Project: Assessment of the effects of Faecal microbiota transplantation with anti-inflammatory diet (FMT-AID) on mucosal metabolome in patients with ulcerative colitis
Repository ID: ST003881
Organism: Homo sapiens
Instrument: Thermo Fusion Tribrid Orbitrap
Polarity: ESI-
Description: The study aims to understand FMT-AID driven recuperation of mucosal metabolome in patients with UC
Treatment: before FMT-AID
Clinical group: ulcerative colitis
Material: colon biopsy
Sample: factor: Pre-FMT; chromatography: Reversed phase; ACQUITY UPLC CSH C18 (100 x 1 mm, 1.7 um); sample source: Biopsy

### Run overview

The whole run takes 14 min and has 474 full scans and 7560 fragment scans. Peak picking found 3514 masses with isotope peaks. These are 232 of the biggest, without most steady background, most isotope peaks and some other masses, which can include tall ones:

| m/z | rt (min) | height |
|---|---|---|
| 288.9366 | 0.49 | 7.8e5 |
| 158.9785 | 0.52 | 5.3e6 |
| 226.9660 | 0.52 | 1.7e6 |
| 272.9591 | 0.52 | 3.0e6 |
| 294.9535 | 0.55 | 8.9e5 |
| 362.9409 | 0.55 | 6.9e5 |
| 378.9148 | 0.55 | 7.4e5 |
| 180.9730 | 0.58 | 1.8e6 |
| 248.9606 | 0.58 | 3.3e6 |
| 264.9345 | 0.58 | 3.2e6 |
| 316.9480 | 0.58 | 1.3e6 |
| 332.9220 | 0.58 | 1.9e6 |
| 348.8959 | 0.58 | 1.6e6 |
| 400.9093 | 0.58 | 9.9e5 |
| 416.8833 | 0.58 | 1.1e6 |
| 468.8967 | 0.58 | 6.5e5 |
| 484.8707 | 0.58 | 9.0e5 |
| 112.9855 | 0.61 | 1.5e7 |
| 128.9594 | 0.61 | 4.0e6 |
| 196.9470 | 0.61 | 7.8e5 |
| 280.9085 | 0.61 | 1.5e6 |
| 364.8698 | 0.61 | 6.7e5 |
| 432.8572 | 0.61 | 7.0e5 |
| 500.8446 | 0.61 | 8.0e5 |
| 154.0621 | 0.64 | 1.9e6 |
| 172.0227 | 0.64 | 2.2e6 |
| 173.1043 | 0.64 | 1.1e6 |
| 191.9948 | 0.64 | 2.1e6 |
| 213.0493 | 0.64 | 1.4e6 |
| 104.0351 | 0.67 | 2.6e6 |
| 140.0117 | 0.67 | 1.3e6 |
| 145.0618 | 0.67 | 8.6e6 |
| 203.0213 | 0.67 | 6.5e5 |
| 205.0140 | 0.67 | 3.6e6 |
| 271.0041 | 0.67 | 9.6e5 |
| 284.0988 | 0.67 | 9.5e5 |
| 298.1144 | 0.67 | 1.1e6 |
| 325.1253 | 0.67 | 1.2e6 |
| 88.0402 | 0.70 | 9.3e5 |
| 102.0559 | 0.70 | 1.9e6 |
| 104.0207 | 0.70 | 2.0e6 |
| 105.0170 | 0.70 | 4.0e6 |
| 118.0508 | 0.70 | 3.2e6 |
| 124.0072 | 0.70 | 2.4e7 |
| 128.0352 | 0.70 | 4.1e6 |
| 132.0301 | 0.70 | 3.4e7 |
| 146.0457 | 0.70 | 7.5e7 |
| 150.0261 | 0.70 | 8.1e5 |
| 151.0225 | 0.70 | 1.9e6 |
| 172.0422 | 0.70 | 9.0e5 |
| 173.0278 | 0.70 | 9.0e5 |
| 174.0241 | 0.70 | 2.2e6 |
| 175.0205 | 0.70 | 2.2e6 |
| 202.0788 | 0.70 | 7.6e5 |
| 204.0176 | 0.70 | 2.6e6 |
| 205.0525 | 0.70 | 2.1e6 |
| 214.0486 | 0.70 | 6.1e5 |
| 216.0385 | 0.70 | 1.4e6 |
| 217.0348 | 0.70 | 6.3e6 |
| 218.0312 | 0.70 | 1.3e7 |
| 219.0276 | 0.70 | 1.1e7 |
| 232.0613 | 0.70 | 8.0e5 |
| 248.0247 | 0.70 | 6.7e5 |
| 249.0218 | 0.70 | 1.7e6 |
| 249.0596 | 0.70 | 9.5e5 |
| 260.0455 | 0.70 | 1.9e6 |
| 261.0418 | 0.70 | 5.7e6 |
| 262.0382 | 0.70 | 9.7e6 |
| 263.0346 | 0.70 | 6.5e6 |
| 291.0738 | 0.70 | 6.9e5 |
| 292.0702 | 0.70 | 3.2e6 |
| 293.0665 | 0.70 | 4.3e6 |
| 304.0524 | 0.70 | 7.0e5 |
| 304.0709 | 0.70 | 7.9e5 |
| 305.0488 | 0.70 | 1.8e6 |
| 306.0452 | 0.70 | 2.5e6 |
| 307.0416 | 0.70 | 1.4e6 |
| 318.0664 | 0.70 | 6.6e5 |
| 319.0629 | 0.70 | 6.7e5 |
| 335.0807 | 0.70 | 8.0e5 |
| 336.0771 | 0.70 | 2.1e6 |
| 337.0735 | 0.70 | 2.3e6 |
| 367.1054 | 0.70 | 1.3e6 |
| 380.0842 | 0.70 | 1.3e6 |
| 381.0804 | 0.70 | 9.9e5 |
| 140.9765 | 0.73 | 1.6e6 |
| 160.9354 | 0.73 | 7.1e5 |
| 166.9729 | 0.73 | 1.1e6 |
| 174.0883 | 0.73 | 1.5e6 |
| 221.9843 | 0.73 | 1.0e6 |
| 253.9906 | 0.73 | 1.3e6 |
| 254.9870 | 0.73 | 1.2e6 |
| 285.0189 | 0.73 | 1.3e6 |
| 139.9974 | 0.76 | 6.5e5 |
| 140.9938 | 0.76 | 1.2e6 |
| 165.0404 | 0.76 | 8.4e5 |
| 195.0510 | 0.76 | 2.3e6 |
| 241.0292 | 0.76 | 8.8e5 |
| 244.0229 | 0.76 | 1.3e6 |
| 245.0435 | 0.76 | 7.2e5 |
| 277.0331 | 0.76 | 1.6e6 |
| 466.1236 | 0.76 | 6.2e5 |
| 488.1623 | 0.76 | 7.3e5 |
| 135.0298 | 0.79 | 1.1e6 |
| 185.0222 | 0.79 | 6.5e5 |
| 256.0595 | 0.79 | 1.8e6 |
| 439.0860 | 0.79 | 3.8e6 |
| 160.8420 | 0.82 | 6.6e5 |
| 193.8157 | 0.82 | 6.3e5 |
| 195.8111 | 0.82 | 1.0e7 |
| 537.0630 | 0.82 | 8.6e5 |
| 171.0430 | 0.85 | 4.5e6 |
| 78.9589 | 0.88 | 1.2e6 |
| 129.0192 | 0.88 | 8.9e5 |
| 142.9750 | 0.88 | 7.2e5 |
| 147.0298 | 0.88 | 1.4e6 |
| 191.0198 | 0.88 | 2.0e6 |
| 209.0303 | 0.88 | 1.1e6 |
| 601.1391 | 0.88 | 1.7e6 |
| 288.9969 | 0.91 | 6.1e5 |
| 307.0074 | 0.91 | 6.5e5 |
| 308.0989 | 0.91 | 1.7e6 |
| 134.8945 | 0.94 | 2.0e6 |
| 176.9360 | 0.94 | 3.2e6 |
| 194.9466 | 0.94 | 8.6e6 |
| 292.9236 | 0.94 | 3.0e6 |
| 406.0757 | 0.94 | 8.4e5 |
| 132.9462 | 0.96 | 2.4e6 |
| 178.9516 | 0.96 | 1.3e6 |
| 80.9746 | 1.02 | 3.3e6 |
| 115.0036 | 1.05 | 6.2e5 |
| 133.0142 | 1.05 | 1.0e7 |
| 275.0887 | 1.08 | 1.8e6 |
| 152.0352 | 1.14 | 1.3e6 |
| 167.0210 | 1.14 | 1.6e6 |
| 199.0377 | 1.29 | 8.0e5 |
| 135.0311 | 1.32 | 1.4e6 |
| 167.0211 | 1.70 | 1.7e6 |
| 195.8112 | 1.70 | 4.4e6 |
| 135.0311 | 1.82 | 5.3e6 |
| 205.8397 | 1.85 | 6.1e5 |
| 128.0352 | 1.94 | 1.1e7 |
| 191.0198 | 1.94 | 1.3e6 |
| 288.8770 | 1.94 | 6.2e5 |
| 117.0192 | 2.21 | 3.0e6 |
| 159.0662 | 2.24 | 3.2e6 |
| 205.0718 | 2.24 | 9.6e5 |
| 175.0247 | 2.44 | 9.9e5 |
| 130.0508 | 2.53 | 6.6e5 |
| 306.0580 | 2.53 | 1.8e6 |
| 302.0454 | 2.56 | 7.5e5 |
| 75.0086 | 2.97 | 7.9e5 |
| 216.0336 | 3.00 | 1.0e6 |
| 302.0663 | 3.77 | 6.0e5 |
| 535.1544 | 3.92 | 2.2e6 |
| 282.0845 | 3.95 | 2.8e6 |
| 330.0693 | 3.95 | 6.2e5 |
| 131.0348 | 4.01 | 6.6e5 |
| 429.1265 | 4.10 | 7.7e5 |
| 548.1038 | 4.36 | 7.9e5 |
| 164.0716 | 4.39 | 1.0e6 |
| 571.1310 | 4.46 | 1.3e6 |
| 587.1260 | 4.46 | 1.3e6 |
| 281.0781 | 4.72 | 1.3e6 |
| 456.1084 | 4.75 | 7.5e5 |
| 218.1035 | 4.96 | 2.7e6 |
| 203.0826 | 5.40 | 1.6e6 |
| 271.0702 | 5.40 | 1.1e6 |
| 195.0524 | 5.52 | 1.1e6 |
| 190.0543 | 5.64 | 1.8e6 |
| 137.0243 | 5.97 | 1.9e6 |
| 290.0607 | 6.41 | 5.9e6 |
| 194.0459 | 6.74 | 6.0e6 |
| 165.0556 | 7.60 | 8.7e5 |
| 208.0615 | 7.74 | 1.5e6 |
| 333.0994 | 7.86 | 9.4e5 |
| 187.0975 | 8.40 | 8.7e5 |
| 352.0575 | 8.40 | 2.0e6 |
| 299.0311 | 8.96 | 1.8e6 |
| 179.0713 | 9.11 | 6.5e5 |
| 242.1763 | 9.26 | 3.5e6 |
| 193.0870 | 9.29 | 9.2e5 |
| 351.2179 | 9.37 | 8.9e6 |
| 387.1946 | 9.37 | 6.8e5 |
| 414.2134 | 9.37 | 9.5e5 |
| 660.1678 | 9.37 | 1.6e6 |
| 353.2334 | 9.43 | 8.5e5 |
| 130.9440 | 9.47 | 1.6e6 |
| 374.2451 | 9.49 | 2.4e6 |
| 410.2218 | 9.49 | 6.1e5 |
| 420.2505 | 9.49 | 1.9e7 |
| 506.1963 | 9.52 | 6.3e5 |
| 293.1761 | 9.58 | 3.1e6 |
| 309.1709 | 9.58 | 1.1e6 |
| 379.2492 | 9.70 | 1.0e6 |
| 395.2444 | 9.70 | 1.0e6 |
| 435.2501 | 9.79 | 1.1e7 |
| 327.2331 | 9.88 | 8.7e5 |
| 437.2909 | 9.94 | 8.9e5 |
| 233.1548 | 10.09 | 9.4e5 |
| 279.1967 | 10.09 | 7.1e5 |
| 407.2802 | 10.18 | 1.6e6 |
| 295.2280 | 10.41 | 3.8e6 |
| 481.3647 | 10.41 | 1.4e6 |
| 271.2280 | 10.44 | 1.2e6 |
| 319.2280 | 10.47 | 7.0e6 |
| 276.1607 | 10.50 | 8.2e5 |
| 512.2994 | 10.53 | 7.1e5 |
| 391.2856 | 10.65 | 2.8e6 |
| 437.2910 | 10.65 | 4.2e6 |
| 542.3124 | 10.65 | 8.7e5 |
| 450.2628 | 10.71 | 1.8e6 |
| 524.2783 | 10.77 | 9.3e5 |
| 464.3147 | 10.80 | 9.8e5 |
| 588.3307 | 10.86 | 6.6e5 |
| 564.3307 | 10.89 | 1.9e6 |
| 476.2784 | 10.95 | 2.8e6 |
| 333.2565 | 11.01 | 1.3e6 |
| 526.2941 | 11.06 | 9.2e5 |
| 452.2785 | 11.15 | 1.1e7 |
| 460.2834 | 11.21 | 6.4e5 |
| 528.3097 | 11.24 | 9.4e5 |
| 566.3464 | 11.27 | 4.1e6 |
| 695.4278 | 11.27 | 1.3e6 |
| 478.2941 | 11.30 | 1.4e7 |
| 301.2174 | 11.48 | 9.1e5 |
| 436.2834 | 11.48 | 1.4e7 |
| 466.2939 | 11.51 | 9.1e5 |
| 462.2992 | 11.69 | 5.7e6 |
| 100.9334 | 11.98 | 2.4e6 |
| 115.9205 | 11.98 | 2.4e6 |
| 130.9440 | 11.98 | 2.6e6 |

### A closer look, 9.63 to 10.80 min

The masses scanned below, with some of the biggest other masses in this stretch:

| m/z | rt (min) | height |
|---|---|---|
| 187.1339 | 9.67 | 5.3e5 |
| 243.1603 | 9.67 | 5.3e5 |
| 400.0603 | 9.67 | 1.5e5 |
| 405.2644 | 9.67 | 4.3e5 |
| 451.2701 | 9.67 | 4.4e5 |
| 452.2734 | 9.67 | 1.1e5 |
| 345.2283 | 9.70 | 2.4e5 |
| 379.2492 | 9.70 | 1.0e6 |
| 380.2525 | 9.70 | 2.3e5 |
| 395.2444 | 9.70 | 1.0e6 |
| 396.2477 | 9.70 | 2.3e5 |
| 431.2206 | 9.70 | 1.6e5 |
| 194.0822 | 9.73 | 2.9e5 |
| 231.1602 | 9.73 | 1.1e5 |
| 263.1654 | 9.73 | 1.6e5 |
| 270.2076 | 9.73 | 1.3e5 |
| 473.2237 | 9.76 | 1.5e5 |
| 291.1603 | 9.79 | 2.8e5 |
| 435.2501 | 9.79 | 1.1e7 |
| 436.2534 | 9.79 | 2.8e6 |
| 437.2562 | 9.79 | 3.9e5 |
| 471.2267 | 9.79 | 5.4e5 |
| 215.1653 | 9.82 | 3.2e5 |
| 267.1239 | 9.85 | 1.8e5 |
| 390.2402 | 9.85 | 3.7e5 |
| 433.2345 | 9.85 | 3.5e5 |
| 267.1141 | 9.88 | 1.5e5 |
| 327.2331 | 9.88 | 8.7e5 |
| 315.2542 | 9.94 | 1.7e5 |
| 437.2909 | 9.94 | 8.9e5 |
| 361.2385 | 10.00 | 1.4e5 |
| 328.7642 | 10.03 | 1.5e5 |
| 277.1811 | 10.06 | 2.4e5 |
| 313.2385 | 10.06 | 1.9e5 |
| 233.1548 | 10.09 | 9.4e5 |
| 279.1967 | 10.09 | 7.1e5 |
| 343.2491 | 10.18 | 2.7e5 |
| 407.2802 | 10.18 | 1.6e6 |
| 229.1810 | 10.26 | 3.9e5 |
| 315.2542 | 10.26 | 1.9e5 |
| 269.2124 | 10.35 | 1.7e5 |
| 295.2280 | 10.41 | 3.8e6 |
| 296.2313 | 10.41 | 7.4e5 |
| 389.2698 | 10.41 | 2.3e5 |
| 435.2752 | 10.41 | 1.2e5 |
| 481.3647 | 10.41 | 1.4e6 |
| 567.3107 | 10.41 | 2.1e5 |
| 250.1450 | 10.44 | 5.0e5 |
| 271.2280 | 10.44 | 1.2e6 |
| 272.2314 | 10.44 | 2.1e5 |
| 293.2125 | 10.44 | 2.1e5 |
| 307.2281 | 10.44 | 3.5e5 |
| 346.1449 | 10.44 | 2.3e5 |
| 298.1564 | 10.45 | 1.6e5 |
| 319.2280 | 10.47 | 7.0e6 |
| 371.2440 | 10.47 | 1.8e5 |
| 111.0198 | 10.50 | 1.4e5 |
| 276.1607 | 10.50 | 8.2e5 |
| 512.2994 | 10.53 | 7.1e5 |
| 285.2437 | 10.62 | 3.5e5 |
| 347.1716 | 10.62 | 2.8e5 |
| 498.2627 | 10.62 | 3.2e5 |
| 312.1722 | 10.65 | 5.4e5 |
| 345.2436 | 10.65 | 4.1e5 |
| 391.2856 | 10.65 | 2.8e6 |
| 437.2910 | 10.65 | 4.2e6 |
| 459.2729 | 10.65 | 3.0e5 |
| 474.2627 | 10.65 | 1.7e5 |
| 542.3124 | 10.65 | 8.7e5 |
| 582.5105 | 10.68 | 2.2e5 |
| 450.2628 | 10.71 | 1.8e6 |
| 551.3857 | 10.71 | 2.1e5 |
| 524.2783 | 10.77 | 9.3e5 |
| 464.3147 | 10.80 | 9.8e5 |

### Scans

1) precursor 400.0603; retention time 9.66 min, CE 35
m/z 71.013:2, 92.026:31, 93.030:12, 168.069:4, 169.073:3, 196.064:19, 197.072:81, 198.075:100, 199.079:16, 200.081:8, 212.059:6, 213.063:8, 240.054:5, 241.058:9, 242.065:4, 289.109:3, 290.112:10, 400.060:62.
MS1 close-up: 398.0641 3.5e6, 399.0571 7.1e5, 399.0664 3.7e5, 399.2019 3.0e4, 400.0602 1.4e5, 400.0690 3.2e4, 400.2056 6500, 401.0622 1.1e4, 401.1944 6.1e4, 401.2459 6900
Formula: undetermined. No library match.

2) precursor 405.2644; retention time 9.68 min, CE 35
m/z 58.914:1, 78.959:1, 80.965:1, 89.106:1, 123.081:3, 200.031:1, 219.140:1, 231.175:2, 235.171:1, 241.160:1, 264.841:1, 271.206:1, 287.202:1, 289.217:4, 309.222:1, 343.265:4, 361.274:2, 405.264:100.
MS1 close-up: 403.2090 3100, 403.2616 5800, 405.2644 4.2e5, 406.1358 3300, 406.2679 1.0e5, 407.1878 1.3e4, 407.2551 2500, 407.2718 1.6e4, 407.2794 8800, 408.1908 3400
Losses from the precursor: CO2 to 361.274. C24H37O5-; most likely C24H38O5 as [M-H]-. No structure assigned. Confidence 0.94. Class: Steroids and steroid derivatives.
Candidates for C24H38O5 [M-H]-, with the chance of each:
3-alpha-7-beta-12-keto, CC(CCC(=O)O)C1CCC2C3C(O)CC4CC(O)CCC4(C)C3CC(=O)C12C 0.29
7-Ketodeoxycholic acid, CC(CCC(=O)O)C1CCC2C3C(=O)CC4CC(O)CCC4(C)C3CC(O)C12C 0.15
CC(CCC(=O)O)C1CCC2C3C(=O)CC4CCCC(O)C4(C)C3CC(O)C12C 0.09
CC(CCC(=O)O)C1CCC2C3C(O)CC4CC(O)CCC4(C)C3C(=O)CC12C 0.08
CC(CCC(=O)O)C1CC(=O)C2C3CCC4CC(O)CCC4(C)C3CC(O)C12C 0.06
not listed 0.33

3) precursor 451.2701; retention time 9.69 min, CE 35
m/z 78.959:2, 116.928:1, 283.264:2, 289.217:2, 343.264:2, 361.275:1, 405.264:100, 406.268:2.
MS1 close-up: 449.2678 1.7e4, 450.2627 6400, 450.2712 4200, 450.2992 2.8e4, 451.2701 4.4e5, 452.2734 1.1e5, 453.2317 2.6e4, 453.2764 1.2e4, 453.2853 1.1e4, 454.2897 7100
Elutes with scan 2, and the two masses fit one molecule, C24H38O5, as [M-H]- there and [M+HCOO]- here. That would make the ion C25H39O7-.

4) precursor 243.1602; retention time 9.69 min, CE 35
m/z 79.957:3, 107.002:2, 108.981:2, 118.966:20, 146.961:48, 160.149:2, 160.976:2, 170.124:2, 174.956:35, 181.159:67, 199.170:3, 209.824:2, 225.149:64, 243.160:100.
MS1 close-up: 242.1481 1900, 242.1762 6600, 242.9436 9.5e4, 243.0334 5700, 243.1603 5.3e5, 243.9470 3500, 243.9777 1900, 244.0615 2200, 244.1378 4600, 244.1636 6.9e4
Losses from the precursor: H2O to 225.149. [M-H]- of C13H24O4; probably Brassylic acid, O=C(O)CCCCCCCCCCCC(=O)O or a near isomer. Confidence 0.76. Class: Fatty Acyls.

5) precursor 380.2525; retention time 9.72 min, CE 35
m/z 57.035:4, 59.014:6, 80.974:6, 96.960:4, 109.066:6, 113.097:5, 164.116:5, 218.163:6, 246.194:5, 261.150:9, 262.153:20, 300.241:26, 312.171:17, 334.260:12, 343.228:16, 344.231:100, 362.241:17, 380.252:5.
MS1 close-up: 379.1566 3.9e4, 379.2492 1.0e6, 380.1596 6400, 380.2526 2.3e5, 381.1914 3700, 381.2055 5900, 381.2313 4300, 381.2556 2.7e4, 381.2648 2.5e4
Losses from the precursor: H2O to 362.241, 2 H2O to 344.231. The ion is C22H35O5-. What was isolated is the M+1 isotope of that ion.

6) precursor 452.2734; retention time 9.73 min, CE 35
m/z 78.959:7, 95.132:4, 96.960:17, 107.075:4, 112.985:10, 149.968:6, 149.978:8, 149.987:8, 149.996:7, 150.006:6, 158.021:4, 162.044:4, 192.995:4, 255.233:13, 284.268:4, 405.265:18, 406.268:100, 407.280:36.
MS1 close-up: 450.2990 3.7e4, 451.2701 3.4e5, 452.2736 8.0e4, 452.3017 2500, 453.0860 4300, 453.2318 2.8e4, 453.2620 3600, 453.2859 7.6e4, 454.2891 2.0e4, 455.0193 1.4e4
Losses from the precursor: CH2O2 to 406.268. The ion is C25H39O7-. What was isolated is the M+1 isotope of that ion.

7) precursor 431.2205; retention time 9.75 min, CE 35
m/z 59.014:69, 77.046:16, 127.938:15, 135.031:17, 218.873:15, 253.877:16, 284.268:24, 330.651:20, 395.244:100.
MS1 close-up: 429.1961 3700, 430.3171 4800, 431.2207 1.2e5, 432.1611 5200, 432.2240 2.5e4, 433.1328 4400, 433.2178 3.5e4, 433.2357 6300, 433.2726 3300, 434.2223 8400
Losses from the precursor: HCl to 395.244. Tentatively CC(C)(C)c1cc(CCC(=O)OCC(CO)(CO)CO)cc(C(C)(C)C)c1O (C22H36O6, [M+Cl]-). This ion alone may not settle the call. Confidence 0.68.

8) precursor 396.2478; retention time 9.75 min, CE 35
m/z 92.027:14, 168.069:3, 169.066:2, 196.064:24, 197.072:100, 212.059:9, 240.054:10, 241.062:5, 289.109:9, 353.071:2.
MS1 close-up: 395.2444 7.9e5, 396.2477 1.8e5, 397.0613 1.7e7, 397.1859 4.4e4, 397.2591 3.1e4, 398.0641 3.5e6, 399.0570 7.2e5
The ion is C22H35O6-. What was isolated is the M+1 isotope of that ion.

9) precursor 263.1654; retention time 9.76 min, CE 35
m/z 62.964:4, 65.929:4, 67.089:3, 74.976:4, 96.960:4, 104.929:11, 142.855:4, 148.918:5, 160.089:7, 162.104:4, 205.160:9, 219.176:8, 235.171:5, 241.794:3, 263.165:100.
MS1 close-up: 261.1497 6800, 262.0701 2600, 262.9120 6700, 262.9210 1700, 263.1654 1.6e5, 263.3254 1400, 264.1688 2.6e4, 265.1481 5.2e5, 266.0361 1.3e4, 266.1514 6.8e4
Losses from the precursor: CO to 235.171, CO2 to 219.176. The ion is C16H23O3-. May be an in-source fragment.

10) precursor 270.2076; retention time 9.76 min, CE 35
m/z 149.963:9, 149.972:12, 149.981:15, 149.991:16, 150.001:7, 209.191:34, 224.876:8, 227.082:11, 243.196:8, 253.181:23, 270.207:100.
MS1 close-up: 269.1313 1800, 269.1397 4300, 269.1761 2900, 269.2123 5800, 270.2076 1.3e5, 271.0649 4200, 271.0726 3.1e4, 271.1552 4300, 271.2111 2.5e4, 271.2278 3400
Losses from the precursor: NH3 to 253.181, HCN to 243.196. Assigned ions: 253.181 C15H25O3-, 243.196 C14H27O3-, 209.191 C14H25O-. C15H28NO3-; most likely C15H29NO3 as [M-H]-. No structure assigned.

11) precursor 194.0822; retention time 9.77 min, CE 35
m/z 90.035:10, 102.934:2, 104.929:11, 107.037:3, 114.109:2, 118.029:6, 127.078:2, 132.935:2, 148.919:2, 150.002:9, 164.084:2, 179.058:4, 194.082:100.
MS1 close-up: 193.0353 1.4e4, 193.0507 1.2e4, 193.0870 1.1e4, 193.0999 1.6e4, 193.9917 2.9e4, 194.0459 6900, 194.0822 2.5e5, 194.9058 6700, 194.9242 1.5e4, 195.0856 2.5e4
Ion formula probably C10H12NO3-.

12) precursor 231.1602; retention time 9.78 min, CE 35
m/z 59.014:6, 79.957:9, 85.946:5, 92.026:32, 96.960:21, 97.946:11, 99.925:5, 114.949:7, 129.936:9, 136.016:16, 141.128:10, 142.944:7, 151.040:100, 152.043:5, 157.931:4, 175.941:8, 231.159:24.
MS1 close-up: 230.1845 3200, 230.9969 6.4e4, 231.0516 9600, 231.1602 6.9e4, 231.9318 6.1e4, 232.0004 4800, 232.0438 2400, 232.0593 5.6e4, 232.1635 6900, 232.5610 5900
Ion formula probably C12H23O4-. This scan alone may not settle the call. Much of the strong signal is not assigned to this ion. The spectrum may be mixed.

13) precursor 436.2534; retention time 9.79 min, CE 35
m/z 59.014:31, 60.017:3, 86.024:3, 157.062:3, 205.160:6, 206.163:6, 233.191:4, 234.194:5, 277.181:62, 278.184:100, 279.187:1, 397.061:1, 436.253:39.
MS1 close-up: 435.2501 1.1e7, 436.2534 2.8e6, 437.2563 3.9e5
C23H35N2O6-; most likely C23H36N2O6 as [M-H]-. No structure assigned. Confidence 0.90. Class: Carboxylic acids and derivatives. What was isolated is the M+1 isotope of that ion.

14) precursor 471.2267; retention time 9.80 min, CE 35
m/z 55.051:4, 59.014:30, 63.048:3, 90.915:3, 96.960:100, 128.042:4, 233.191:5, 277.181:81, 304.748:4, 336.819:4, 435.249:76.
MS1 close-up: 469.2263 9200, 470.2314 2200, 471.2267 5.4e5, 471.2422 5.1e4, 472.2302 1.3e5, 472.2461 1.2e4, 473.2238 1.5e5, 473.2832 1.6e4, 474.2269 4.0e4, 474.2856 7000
Losses from the precursor: HCl to 435.249. C23H36ClN2O6-; most likely C23H36N2O6 as [M+Cl]-. No structure assigned. Confidence 0.93. Class: Carboxylic acids and derivatives.
Candidates for C23H36N2O6 [M+Cl]-, with the chance of each:
CC(C)(C)c1cc(CCC(=O)OCCNC(=O)C(=O)NCCO)cc(C(C)(C)C)c1O (in silico) 0.21
not listed 0.79

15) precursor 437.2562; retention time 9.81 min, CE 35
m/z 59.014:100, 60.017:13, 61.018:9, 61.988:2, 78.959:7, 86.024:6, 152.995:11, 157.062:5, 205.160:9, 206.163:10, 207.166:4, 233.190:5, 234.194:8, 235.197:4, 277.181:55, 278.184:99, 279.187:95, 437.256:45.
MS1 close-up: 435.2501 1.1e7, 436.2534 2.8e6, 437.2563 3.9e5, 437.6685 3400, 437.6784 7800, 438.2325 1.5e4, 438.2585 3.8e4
Formula: undetermined. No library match.

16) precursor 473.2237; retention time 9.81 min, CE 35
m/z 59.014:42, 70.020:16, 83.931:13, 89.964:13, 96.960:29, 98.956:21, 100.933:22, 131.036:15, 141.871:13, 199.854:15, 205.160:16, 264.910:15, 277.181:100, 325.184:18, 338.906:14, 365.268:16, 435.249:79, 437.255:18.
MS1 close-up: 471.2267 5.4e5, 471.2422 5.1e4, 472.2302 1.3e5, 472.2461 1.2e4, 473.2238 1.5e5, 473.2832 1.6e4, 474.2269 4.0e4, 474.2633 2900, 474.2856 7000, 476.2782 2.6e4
C23H36ClN2O6-; most likely C23H36N2O6 as [M+Cl]-. No structure assigned. Confidence 0.83. Class: Carboxylic acids and derivatives. What was isolated is the M+2 isotope of that ion.

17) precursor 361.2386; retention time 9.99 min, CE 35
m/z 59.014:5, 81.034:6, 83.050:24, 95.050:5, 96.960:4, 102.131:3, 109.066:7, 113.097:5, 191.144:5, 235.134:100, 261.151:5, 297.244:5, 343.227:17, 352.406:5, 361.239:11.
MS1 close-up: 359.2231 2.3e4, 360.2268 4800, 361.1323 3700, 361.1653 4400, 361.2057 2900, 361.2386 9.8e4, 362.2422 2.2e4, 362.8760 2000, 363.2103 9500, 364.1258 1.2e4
C22H33O4-; most likely C22H34O4 as [M-H]-. No structure assigned. Confidence 0.97.
Candidates for C22H34O4 [M-H]-, with the chance of each:
C=CC1CC(=O)C(CC=CCCCC(=O)O)C1C=CC(O)CCCCC 0.13
O=C(O)CCCC=CCC1C2CCC(O2)C1C=CC(O)C1CCCCC1 0.04
not listed 0.83

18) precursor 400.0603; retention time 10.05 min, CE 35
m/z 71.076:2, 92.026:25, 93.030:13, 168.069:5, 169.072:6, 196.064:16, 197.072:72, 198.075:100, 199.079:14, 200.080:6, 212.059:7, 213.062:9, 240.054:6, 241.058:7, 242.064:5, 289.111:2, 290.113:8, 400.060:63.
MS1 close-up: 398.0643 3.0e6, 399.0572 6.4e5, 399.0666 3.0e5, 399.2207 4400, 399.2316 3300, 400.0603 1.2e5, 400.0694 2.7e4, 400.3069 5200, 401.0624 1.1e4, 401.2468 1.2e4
Formula: undetermined. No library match.

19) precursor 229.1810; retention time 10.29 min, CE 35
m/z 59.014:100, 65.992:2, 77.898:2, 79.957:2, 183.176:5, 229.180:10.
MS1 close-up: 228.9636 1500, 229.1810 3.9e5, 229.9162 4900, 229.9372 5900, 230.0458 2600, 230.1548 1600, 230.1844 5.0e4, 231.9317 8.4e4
The ion is C13H25O3-. Confidence 0.99.

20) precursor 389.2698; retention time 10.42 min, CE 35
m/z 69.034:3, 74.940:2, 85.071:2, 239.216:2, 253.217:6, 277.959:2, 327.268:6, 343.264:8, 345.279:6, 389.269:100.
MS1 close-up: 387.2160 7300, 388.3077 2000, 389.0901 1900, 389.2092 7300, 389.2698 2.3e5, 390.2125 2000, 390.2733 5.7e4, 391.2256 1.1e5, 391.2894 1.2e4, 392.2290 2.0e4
The ion is C24H37O4-. Confidence 1.00. Class: Steroids and steroid derivatives.

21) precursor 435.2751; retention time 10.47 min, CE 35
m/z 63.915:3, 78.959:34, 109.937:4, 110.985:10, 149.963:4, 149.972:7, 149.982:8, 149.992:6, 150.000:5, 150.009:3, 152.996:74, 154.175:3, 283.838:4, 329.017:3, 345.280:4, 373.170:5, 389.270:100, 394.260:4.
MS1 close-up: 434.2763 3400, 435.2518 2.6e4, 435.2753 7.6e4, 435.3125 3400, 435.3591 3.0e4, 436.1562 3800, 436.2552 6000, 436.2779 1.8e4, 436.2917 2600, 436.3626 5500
Losses from the precursor: CH2O2 to 389.270. Ion formula probably C25H39O6-. This ion alone may not settle the call. Much of the strong signal is not assigned to this ion.

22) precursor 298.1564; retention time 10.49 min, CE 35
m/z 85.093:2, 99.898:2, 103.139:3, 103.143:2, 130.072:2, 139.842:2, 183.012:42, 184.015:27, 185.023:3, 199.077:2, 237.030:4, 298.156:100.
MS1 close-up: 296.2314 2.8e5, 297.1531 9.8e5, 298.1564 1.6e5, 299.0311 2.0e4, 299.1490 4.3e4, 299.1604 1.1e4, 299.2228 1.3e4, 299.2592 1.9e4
C16H25O3S-; most likely C16H26O3S as [M-H]-. No structure assigned. Confidence 0.93. Class: Benzene and substituted derivatives. What was isolated is the M+1 isotope of that ion.

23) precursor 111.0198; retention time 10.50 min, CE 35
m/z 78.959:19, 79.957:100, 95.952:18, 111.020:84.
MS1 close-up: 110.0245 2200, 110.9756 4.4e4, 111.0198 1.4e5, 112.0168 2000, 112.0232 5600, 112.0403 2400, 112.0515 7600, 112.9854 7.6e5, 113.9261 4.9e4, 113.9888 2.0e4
Likely inorganic or metal-containing ion. Confidence 0.80.

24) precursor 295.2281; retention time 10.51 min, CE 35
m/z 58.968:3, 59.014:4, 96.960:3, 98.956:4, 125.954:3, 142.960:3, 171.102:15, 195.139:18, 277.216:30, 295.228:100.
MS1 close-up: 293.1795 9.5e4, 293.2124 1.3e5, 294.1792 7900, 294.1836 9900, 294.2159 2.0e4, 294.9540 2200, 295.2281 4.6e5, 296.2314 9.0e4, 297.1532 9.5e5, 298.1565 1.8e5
Losses from the precursor: H2O to 277.216. Tentatively the lipid FA 18:2;O (C18H32O3, [M-H]-). Confidence 0.56.

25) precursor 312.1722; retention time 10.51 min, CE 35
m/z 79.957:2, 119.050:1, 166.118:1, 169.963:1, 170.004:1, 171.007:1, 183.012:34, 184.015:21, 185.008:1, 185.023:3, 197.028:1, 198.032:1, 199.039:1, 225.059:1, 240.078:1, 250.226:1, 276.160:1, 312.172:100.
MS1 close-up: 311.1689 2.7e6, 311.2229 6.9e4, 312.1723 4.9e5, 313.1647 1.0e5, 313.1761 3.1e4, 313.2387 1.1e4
C17H27O3S-; most likely C17H28O3S as [M-H]-. No structure assigned. Confidence 0.93. Class: Benzene and substituted derivatives. What was isolated is the M+1 isotope of that ion.

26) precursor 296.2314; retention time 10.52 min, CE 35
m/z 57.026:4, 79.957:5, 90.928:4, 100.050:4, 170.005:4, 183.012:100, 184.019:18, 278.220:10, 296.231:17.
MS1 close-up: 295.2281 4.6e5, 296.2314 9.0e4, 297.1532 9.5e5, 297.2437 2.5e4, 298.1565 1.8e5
Losses from the precursor: H2O to 278.220. Ion formula probably C18H31O3-. What was isolated is the M+1 isotope of that ion.

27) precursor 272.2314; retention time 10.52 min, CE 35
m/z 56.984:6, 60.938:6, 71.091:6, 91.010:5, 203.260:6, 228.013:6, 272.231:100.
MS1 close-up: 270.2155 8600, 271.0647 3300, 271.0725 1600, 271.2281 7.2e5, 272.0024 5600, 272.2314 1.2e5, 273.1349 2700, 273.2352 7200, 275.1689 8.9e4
The ion is C16H31O3-. What was isolated is the M+1 isotope of that ion.

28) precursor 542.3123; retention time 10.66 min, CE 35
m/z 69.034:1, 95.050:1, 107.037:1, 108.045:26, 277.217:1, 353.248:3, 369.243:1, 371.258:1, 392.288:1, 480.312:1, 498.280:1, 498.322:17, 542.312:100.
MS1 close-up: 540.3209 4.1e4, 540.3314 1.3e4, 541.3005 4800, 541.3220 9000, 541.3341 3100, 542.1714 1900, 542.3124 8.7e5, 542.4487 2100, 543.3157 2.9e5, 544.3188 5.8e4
C31H44NO7-; most likely C31H45NO7 as [M-H]-. No structure assigned. Confidence 0.94. Class: Steroids and steroid derivatives.
Candidates for C31H45NO7 [M-H]-, with the chance of each:
CC(CCC(=O)O)C1CCC2C3C(O)CC4CC(Nc5c(O)cccc5C(=O)O)CCC4(C)C3CC(O)C12C 0.26
CC(CCC(=O)Nc1ccc(O)c(C(=O)O)c1)C1CCC2C3C(O)CC4CC(O)CCC4(C)C3CC(O)C12C (in silico) 0.05
not listed 0.69

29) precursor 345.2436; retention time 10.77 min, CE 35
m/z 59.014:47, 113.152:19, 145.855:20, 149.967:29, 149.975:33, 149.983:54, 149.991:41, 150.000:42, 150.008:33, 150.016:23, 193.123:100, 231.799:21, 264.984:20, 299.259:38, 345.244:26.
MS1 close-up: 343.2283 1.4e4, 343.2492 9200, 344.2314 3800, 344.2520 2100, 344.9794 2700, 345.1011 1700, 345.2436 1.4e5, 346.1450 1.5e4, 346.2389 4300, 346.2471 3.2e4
Ion formula probably C22H33O3-. This scan alone may not settle the call. Much of the strong signal is not assigned to this ion.

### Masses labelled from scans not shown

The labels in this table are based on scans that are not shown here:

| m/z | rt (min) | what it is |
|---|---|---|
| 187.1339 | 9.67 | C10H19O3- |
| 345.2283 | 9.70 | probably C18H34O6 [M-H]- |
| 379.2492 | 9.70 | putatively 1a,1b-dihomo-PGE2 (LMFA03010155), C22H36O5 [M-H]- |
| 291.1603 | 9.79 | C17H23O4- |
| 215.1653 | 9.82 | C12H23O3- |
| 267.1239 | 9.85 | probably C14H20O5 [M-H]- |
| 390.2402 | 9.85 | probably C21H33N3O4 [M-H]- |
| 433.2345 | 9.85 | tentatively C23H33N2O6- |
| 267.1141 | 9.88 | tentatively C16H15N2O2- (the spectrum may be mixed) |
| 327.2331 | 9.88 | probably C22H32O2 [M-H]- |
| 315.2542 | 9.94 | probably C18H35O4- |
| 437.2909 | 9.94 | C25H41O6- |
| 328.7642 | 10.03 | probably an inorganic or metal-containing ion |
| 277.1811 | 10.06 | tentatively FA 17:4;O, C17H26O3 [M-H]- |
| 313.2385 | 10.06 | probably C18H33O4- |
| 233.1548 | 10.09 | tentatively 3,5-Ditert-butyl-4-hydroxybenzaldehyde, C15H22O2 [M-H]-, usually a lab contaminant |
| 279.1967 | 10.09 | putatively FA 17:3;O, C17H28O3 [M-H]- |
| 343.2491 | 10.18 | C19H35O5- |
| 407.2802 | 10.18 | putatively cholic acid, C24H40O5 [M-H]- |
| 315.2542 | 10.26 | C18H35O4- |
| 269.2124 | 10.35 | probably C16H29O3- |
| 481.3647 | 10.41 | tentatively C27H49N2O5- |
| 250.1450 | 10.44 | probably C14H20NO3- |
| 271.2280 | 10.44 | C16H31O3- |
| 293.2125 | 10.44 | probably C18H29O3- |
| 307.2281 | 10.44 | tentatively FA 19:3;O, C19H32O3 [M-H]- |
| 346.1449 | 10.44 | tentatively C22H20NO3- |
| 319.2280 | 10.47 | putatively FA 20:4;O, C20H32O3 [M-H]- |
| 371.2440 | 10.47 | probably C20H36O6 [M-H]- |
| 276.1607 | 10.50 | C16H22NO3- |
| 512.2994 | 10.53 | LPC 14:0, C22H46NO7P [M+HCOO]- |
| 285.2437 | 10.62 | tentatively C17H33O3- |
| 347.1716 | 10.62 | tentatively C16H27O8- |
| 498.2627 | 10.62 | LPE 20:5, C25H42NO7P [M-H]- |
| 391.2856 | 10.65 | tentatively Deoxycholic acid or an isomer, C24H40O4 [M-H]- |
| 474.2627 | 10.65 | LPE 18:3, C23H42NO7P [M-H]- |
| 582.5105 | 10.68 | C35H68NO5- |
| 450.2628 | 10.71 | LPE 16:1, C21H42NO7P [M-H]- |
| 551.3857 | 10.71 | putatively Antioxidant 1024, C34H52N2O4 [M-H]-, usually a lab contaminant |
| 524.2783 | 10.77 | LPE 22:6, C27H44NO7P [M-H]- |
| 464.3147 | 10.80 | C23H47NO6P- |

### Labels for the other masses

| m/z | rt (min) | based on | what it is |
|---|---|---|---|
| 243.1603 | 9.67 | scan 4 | likely Brassylic acid or an isomer, C13H24O4 [M-H]-, usually a lab contaminant |
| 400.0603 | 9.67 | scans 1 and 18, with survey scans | probably an isotope peak of 397.0613 |
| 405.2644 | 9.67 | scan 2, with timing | C24H37O5-, probably an in-source fragment of the molecule that gives 451.2701 (C25H39O7-) |
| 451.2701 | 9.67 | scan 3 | C25H39O7- |
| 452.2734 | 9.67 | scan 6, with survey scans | probably an isotope peak of 451.2701 |
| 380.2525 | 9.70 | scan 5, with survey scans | probably an isotope peak of 379.2492 |
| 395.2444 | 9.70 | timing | probably [M-H]- of the molecule that gives 431.2206 (C22H36O6), usually a lab contaminant |
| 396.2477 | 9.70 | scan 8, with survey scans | probably an isotope peak of 395.2444 |
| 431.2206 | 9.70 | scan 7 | tentatively CC(C)(C)c1cc(CCC(=O)OCC(CO)(CO)CO)cc(C(C)(C)C)c1O, C22H36O6 [M+Cl]-, usually a lab contaminant |
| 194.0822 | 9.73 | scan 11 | tentatively C10H12NO3- |
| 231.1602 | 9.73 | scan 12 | tentatively C12H23O4- (the spectrum may be mixed) |
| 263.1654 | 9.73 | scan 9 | probably C16H23O3- |
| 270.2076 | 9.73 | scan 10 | probably C15H29NO3 [M-H]- |
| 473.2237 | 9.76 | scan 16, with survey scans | probably an isotope peak of 471.2267 |
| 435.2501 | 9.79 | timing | probably [M-H]- of the molecule that gives 471.2267 (C23H36N2O6) |
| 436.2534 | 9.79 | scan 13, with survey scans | probably an isotope peak of 435.2501 |
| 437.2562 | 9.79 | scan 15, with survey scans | probably an isotope peak of 435.2501 |
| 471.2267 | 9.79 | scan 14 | probably C23H36N2O6 [M+Cl]- |
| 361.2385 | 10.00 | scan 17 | probably C22H34O4 [M-H]- |
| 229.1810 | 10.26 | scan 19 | C13H25O3- |
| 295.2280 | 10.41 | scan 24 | tentatively FA 18:2;O, C18H32O3 [M-H]- |
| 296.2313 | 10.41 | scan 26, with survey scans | probably an isotope peak of 295.2280 |
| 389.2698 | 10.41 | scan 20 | C24H37O4- |
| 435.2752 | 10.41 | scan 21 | tentatively C25H39O6- (the spectrum may be mixed) |
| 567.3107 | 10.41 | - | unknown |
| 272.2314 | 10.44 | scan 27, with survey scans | probably an isotope peak of 271.2280 |
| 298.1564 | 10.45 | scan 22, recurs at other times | perhaps an isotope peak of C16H25O3S- (perhaps background, or a peak's tail) |
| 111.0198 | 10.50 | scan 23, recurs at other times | probably an inorganic or metal-containing ion (perhaps background, or a peak's tail) |
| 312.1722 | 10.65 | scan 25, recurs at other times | perhaps an isotope peak of C17H27O3S- (perhaps background, or a peak's tail) |
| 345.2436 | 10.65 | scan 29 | tentatively C22H33O3- (the spectrum may be mixed) |
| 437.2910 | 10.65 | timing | probably [M+HCOO]- of the molecule that gives 391.2856 (tentatively Deoxycholic acid or an isomer) |
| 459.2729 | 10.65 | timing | probably [M-H+HCOONa]- of the molecule that gives 391.2856 (tentatively Deoxycholic acid or an isomer) |
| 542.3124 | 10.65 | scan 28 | probably C31H45NO7 [M-H]- |

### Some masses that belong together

- At 9.70 min, 2 masses probably come from one molecule, tentatively CC(C)(C)c1cc(CCC(=O)OCC(CO)(CO)CO)cc(C(C)(C)C)c1O (C22H36O6), usually a lab contaminant: 431.2206 [M+Cl]- and 395.2444 [M-H]-.
- At 9.79 min, 2 masses probably come from one molecule, C23H36N2O6: 471.2267 [M+Cl]- and 435.2501 [M-H]-.
- At 10.65 min, 3 masses probably come from one molecule, tentatively Deoxycholic acid or an isomer (C24H40O4): 391.2856 [M-H]-, 437.2910 [M+HCOO]- and 459.2729 [M-H+HCOONa]-.